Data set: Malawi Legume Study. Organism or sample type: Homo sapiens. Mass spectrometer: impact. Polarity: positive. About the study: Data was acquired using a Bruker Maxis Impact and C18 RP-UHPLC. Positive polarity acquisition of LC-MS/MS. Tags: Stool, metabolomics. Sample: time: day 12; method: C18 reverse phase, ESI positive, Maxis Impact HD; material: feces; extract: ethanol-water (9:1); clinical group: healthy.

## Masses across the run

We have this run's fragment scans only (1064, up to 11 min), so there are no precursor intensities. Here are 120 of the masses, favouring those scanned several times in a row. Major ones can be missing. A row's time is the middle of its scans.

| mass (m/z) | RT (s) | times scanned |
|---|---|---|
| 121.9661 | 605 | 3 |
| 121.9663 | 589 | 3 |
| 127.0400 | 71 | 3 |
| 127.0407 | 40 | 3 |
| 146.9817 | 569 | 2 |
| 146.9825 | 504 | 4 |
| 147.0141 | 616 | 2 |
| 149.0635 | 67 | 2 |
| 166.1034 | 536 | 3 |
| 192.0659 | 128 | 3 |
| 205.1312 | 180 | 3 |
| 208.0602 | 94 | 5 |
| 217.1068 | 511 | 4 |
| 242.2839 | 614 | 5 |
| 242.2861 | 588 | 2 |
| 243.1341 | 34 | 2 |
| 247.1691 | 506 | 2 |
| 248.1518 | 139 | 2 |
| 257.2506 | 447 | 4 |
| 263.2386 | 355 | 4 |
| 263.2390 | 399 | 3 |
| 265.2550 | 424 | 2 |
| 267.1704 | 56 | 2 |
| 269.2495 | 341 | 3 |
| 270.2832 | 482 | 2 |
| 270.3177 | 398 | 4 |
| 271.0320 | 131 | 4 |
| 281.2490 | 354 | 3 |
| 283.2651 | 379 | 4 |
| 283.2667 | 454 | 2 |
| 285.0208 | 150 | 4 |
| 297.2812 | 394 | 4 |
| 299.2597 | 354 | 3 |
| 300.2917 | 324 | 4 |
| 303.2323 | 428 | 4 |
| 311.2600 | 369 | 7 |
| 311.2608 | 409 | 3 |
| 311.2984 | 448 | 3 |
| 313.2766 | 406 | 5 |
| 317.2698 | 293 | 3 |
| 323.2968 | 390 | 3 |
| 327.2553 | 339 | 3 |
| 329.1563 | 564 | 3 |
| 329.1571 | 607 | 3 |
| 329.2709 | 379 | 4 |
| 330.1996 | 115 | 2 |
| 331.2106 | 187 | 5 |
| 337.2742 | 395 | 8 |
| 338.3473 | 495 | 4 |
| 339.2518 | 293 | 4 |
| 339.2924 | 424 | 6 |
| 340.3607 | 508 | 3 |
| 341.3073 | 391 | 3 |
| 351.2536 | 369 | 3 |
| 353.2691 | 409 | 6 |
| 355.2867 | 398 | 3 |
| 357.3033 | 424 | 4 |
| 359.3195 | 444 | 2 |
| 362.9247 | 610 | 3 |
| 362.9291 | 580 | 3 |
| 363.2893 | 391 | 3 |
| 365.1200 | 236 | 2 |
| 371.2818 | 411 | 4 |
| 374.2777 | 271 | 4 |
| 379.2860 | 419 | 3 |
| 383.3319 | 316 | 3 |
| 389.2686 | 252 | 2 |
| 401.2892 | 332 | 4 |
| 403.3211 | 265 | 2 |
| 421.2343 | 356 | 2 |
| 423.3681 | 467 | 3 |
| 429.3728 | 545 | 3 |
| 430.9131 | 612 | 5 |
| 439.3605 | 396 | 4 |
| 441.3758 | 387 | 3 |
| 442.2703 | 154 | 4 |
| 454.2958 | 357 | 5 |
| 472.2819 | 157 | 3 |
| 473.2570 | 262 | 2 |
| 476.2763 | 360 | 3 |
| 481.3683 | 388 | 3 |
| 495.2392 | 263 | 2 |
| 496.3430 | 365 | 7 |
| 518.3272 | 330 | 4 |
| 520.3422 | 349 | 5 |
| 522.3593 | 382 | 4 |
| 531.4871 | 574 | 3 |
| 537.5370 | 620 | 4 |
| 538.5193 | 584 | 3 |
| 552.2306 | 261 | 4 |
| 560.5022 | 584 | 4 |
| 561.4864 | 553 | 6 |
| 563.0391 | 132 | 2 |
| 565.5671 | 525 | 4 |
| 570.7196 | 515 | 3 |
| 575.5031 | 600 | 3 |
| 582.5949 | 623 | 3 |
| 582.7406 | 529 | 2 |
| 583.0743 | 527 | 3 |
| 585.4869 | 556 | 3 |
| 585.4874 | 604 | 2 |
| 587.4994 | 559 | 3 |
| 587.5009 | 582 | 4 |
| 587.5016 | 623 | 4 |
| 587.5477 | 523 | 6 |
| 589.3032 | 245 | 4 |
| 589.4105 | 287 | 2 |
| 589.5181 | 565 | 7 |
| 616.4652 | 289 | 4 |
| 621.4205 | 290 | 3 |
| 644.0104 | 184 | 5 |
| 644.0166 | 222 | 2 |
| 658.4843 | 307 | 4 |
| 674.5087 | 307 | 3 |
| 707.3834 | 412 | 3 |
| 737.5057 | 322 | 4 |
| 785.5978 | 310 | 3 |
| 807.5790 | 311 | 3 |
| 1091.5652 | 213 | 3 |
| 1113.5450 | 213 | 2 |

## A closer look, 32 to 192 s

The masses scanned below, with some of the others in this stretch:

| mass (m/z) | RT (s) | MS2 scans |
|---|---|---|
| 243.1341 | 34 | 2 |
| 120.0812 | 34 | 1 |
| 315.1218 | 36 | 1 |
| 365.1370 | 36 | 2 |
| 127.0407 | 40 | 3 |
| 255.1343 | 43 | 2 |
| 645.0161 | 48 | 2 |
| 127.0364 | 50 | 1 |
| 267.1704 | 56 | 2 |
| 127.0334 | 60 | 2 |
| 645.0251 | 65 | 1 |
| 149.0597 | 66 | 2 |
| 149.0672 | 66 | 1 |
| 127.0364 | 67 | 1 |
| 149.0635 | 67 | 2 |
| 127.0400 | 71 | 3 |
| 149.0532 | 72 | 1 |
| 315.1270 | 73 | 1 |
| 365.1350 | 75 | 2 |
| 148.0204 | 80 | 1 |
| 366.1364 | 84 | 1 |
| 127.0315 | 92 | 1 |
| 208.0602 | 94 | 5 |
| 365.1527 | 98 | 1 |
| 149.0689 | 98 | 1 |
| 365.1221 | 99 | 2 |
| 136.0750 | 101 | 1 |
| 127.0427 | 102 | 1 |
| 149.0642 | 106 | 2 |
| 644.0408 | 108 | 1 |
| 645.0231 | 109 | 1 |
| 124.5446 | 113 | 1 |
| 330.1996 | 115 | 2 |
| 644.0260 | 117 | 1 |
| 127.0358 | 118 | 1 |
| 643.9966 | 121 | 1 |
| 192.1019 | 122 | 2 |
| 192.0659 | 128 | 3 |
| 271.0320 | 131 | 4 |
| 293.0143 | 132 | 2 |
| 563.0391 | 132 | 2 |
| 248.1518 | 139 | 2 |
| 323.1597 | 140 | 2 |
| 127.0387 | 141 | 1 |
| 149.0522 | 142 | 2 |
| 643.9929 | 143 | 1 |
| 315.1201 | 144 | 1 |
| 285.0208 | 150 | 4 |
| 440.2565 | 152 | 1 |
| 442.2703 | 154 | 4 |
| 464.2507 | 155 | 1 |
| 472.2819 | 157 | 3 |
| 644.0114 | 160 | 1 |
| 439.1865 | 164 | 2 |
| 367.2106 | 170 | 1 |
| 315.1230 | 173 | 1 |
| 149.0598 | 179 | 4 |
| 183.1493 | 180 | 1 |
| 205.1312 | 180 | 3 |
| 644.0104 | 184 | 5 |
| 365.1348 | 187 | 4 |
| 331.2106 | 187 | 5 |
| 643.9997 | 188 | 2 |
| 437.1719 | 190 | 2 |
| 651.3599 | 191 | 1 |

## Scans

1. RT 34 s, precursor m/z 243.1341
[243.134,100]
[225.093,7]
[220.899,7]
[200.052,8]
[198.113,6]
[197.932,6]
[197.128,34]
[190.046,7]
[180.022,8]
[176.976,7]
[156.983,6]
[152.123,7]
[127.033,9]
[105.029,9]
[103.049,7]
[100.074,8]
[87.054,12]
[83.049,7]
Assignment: Composition C11H19N2O4+; not identified further. A better scan would help confirm this.

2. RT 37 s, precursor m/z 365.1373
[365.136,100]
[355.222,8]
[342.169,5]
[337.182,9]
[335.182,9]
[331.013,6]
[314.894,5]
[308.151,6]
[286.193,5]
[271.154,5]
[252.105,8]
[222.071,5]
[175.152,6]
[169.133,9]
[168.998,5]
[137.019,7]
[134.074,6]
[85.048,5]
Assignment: Tentative composition C20H22NaO5+. Another ion of the same compound would help confirm this.

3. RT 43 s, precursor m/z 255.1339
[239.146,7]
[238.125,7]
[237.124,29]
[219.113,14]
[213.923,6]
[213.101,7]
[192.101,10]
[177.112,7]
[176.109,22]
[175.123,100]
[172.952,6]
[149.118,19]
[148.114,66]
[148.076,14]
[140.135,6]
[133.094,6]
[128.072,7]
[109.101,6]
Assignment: Tentatively pyrraline, NC(CCCCn1c(C=O)ccc1CO)C(=O)O (C12H18N2O4, [M+H]+).
Candidates for C12H18N2O4 [M+H]+, with the chance of each: pyrraline, NC(CCCCn1c(C=O)ccc1CO)C(=O)O: 63%; something else: 37%
Assigned peaks: 109.101 C8H13+; 128.072 C6H10NO2+; 148.076 C9H10NO+; 148.114 C10H14N+; 175.123 C11H15N2+ (CH4O4 lost); 176.109 C11H14NO+ (CH5NO3 lost); 192.101 C11H14NO2+ (CH5NO2 lost); 219.113 C12H15N2O2+ (2 H2O lost); 237.124 C12H17N2O3+ (H2O lost)

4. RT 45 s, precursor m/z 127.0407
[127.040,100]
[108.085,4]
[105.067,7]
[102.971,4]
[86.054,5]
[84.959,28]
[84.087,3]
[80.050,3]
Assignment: Tentative composition C6H7O3+. A better scan would help confirm this.

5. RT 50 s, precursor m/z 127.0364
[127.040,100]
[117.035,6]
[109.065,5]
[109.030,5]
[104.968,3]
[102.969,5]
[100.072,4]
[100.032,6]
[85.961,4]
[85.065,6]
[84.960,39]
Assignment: Reads as inorganic or metal-containing ion. A better scan would help confirm this.

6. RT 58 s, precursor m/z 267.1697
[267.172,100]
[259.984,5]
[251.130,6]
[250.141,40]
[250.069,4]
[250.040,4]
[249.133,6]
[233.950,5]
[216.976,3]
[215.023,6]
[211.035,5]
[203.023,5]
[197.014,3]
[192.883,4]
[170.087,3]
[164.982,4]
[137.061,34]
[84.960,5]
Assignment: Tentative composition C14H23N2O3+. A better scan would help confirm this.

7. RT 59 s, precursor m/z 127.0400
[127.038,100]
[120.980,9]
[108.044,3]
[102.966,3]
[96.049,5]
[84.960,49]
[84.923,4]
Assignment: Reads as inorganic or metal-containing ion.

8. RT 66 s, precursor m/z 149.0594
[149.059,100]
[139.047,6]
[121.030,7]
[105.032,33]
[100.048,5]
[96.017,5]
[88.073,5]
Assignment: Composition C9H9O2+; not identified further. A better scan would help confirm this.

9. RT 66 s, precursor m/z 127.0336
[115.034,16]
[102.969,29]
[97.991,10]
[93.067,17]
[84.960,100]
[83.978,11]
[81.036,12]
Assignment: Reads as inorganic or metal-containing ion. A better scan would help confirm this.

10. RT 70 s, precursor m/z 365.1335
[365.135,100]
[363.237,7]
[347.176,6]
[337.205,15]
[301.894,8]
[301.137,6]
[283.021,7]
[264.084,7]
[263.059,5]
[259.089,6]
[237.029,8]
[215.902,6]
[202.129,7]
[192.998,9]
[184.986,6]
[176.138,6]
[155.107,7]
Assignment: Composition C20H22NaO5+; not identified further. Another ion of the same compound would help confirm this.

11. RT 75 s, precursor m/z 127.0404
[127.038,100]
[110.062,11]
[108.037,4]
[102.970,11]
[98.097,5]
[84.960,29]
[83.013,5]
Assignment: Reads as inorganic or metal-containing ion.

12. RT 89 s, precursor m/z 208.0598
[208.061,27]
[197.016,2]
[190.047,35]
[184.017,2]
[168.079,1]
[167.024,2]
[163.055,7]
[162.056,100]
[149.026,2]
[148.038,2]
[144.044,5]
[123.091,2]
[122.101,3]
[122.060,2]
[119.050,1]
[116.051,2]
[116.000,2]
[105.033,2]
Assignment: Likely formula C10H9NO4 ([M+H]+, ion C10H10NO4+). A better scan would help confirm this.
Assigned peaks: 144.044 C9H6NO+ (CH2O2 + H2O lost); 162.056 C9H8NO2+ (CH2O2 lost); 208.061 precursor

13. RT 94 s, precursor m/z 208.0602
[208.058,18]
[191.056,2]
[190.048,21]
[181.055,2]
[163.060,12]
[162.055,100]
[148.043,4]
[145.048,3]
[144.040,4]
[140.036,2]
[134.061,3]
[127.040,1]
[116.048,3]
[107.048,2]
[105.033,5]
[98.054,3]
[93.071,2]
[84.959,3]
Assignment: Likely formula C10H9NO4 ([M+H]+, ion C10H10NO4+). A better scan would help confirm this.
Candidates for C10H9NO4 [M+H]+, with the chance of each: 2-(6-hydroxy-2-oxo-1,3-dihydroindol-3-yl)acetic acid, O=C(O)CC1C(=O)Nc2cc(O)ccc21: 15%; 2-(5-hydroxy-2-oxo-1,3-dihydroindol-3-yl)acetic acid, O=C(O)CC1C(=O)Nc2ccc(O)cc21 (in silico): 6%; something else: 79%
Assigned peaks: 105.033 C7H5O+; 162.055 C9H8NO2+ (CH2O2 lost)

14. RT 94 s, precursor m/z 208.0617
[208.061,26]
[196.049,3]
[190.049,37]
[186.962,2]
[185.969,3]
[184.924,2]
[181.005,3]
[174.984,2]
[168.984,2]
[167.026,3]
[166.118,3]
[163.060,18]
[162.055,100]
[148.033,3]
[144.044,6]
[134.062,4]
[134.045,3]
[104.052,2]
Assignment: Likely formula C10H9NO4 ([M+H]+, ion C10H10NO4+). A better scan would help confirm this.
Assigned peaks: 134.062 C8H8NO+ (C2H2O3 lost); 144.044 C9H6NO+ (CH2O2 + H2O lost); 162.055 C9H8NO2+ (CH2O2 lost); 190.049 C10H8NO3+ (H2O lost); 208.061 precursor

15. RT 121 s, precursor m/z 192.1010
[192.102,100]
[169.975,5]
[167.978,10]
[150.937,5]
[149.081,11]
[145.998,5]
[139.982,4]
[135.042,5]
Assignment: Composition C11H14NO2+; not identified further. A better scan would help confirm this.

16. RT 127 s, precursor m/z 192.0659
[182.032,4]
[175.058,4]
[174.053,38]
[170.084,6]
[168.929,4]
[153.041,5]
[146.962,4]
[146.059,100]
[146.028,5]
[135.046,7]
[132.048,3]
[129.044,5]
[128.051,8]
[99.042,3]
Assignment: Tentatively (2-oxo-2,3-dihydro-1H-indol-3-yl)acetic acid, O=C(O)CC1C(O)=Nc2ccccc21 (C10H9NO3, [M+H]+). A better scan would help confirm this.
Candidates for C10H9NO3 [M+H]+, with the chance of each: (2-oxo-2,3-dihydro-1H-indol-3-yl)acetic acid, O=C(O)CC1C(O)=Nc2ccccc21: 57%; 5-hydroxyindole-3-acetic acid, O=C(O)Cc1c[nH]c2ccc(O)cc12: 4%; something else: 39%
Assigned peaks: 128.051 C9H6N+ (CH2O2 + H2O lost); 135.046 C8H7O2+ (C2H3NO lost); 146.059 C9H8NO+ (CH2O2 lost)

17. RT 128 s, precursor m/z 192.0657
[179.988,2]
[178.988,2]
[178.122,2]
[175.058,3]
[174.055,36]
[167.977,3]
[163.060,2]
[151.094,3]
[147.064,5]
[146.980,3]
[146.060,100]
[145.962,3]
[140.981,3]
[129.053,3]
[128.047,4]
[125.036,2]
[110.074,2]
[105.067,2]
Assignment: Tentatively (2-oxo-2,3-dihydro-1H-indol-3-yl)acetic acid, O=C(O)CC1C(O)=Nc2ccccc21 (C10H9NO3, [M+H]+). A better scan would help confirm this.
Candidates for C10H9NO3 [M+H]+, with the chance of each: (2-oxo-2,3-dihydro-1H-indol-3-yl)acetic acid, O=C(O)CC1C(O)=Nc2ccccc21: 57%; 5-hydroxyindole-3-acetic acid, O=C(O)Cc1c[nH]c2ccc(O)cc12: 4%; something else: 39%
Assigned peaks: 146.060 C9H8NO+ (CH2O2 lost); 174.055 C10H8NO2+ (H2O lost)

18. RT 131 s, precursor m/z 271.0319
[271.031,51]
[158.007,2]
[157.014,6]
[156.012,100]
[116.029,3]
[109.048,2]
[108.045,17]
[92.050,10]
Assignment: Neutral formula C9H10N4O2S2 ([M+H]+); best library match sulfamethizole, SMILES c1cc(S(=O)(=O)Nc2nnc(C)s2)ccc1N.
Assigned peaks: 92.050 C6H6N+ (piece *c1ccc(N)cc1); 108.045 C6H6NO+; 116.029 C3H6N3S+; 156.012 C6H6NO2S+ (piece *S(=O)(=O)c1ccc(N)cc1); 271.031 precursor

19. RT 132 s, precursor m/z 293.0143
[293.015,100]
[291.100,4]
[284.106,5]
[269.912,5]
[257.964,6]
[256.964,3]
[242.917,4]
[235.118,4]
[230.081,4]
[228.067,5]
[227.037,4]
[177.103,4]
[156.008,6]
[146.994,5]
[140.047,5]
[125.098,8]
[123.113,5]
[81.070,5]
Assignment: Elutes with scan 18, and together they fit one molecule, C9H10N4O2S2, as [M+H]+ there and [M+Na]+ here. That would make the ion C9H10N4NaO2S2+.

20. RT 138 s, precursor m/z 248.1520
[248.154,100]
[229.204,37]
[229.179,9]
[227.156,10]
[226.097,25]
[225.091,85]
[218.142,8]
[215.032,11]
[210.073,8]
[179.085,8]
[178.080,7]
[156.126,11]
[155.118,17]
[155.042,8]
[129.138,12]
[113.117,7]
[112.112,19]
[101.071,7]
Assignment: Low-mass fragments fit 129.138 C7H17N2+, 112.112 C7H14N+, 101.071 C4H9N2O+.

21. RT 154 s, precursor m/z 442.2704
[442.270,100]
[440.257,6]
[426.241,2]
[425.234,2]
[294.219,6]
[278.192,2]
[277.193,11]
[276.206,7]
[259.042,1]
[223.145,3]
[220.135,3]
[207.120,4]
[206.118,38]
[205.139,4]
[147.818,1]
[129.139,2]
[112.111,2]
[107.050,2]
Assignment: Likely formula C25H35N3O4 ([M+H]+, ion C25H36N3O4+). Class: Phenols.
Candidates for C25H35N3O4 [M+H]+, with the chance of each: NCCCCN(CCCNC(=O)CCc1ccc(O)cc1)C(=O)CCc1ccc(O)cc1 (in silico): 11%; O=C(CCc1ccc(O)cc1)NCCCCNCCCNC(=O)CCc1ccc(O)cc1 (in silico): 5%; something else: 84%
Assigned peaks: 107.050 C7H7O+; 112.111 C7H14N+; 129.139 C7H17N2+; 206.118 C12H16NO2+; 220.135 C13H18NO2+; 223.145 C12H19N2O2+; 277.193 C16H25N2O2+; 278.192 C20H24N+; 294.219 C16H28N3O2+; 426.241 C24H32N3O4+ (CH4 lost); 442.270 precursor

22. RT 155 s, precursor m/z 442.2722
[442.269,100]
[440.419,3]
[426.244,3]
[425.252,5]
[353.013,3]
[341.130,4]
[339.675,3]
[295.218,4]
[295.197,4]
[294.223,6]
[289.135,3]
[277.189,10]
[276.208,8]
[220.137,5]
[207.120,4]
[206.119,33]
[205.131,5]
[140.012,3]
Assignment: Tentative composition C25H36N3O4+. A better scan would help confirm this.
Assigned peaks: 206.119 C12H16NO2+; 276.208 C16H26N3O+; 277.189 C16H25N2O2+; 294.223 C21H28N+; 295.218 C20H27N2+; 426.244 C24H32N3O4+ (CH4 lost); 442.269 precursor

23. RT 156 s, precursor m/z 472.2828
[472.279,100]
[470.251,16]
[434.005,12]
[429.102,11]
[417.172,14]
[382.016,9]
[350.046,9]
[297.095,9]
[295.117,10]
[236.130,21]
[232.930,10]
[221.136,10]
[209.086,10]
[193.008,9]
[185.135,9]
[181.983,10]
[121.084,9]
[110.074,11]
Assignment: Composition C26H38N3O5+; not identified further. A better scan would help confirm this.

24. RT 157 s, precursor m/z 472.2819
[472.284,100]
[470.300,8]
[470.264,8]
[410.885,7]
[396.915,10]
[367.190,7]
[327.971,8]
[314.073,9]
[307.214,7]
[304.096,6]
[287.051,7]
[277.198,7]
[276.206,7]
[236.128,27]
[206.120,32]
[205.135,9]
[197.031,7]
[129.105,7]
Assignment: Composition C26H38N3O5+; not identified further. A better scan would help confirm this.

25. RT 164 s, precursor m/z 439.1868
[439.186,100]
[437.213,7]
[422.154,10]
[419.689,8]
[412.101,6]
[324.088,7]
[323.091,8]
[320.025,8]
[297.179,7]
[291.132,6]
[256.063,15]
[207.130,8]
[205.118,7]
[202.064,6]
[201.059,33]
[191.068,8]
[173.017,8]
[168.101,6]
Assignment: Composition C24H27N2O6+; not identified further. A better scan would help confirm this.
Assigned peaks: 168.101 C9H14NO2+; 191.068 C6H11N2O5+; 205.118 C8H17N2O4+; 256.063 C14H10NO4+; 323.091 C19H15O5+; 324.088 C18H14NO5+; 439.186 precursor

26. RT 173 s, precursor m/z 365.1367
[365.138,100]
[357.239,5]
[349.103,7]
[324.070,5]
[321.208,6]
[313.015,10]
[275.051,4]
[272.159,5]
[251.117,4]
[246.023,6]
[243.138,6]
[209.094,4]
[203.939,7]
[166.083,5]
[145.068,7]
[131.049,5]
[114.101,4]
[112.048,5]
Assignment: Tentative composition C20H22NaO5+. Another ion of the same compound would help confirm this.

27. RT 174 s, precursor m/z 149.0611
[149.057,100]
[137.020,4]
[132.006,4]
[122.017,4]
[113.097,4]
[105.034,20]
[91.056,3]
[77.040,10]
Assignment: Ranked ion formulas (unconfirmed): C9H9O2+ 0.71. Under C9H9O2+: fragments: 105.034 C7H5O+, 91.056 C7H7+, 77.040 C6H5+.

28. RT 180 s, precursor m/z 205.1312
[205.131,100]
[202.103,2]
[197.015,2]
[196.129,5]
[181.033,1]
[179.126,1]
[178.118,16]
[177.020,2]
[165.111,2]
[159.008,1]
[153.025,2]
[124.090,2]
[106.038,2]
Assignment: Composition C10H18N2NaO+; not identified further. A better scan would help confirm this.

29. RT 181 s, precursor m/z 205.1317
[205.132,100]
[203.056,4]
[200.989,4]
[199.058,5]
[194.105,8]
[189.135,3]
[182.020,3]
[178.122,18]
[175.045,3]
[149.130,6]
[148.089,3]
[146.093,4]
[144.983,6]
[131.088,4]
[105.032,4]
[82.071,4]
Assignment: Composition C10H18N2NaO+; not identified further. A better scan would help confirm this.

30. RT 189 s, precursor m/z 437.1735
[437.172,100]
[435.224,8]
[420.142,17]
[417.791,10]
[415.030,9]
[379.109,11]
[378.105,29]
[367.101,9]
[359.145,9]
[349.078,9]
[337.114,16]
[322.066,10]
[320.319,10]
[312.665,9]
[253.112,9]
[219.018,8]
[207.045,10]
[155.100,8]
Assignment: Tentative composition C24H25N2O6+. A better scan would help confirm this.

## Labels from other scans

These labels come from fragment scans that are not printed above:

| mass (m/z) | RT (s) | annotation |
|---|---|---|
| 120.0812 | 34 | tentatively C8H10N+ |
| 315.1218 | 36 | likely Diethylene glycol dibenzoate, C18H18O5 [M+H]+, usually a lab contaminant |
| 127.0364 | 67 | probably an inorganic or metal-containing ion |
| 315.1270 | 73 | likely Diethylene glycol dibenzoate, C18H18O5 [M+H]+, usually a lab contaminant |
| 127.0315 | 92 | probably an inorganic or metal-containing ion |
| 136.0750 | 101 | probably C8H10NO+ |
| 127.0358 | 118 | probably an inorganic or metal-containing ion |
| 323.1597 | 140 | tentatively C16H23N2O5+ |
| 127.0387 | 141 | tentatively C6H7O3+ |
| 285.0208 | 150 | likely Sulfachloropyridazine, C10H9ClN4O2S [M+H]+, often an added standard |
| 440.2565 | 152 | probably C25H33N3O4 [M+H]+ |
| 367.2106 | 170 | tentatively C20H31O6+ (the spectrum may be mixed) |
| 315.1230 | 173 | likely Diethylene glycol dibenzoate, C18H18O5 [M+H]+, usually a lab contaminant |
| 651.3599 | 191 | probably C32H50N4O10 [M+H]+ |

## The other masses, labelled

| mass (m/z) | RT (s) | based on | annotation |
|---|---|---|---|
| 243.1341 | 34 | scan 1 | probably C11H19N2O4+ |
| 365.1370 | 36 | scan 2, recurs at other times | tentatively C20H22NaO5+ (perhaps background, or a peak's tail) |
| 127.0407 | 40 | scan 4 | tentatively C6H7O3+ |
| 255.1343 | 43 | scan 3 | tentatively pyrraline, C12H18N2O4 [M+H]+ |
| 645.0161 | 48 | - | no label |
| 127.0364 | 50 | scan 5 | probably an inorganic or metal-containing ion |
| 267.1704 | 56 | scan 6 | tentatively C14H23N2O3+ |
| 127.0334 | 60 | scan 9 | probably an inorganic or metal-containing ion |
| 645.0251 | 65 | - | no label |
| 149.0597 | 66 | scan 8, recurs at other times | probably C9H9O2+ (perhaps background, or a peak's tail) |
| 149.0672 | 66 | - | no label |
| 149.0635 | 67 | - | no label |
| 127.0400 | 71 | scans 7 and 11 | probably an inorganic or metal-containing ion |
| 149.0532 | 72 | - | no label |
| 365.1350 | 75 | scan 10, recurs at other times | probably C20H22NaO5+ (perhaps background, or a peak's tail) |
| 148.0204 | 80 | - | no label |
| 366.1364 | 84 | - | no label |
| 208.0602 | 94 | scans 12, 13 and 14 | probably C10H9NO4 [M+H]+ |
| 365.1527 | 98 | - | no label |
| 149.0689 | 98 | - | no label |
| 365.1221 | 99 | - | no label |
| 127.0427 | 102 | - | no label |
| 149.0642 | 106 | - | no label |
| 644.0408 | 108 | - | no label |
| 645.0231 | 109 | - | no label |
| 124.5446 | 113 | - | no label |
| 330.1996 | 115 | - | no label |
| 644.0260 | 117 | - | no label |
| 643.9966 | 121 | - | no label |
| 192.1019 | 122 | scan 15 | probably C11H14NO2+ |
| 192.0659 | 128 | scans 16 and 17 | tentatively (2-oxo-2,3-dihydro-1H-indol-3-yl)acetic acid, C10H9NO3 [M+H]+ |
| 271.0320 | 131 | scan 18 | putatively sulfamethizole, C9H10N4O2S2 [M+H]+, often an added standard |
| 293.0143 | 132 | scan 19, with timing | probably [M+Na]+ of the molecule that gives 271.0320 (putatively sulfamethizole), often an added standard |
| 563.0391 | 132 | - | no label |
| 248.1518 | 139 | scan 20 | no label |
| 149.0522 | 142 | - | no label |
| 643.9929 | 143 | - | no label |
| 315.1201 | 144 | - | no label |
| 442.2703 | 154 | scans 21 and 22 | probably C25H35N3O4 [M+H]+ |
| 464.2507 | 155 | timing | probably [M+Na]+ of the molecule that gives 442.2703 (C25H35N3O4) |
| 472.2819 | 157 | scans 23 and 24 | probably C26H38N3O5+ |
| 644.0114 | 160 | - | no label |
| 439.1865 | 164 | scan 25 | probably C24H27N2O6+ |
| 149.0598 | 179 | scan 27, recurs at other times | no label (perhaps background, or a peak's tail) |
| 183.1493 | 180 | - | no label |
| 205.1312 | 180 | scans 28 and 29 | probably C10H18N2NaO+ |
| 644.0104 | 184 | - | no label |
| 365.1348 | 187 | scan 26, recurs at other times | tentatively C20H22NaO5+ (perhaps background, or a peak's tail) |
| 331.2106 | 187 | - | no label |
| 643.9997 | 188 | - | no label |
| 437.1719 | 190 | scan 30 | tentatively C24H25N2O6+ |

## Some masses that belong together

- At 131 s, 2 masses probably come from one molecule, putatively sulfamethizole (C9H10N4O2S2), often an added standard: 271.0320 [M+H]+ and 293.0143 [M+Na]+.
- At 154 s, 2 masses probably come from one molecule, C25H35N3O4: 442.2703 [M+H]+ and 464.2507 [M+Na]+.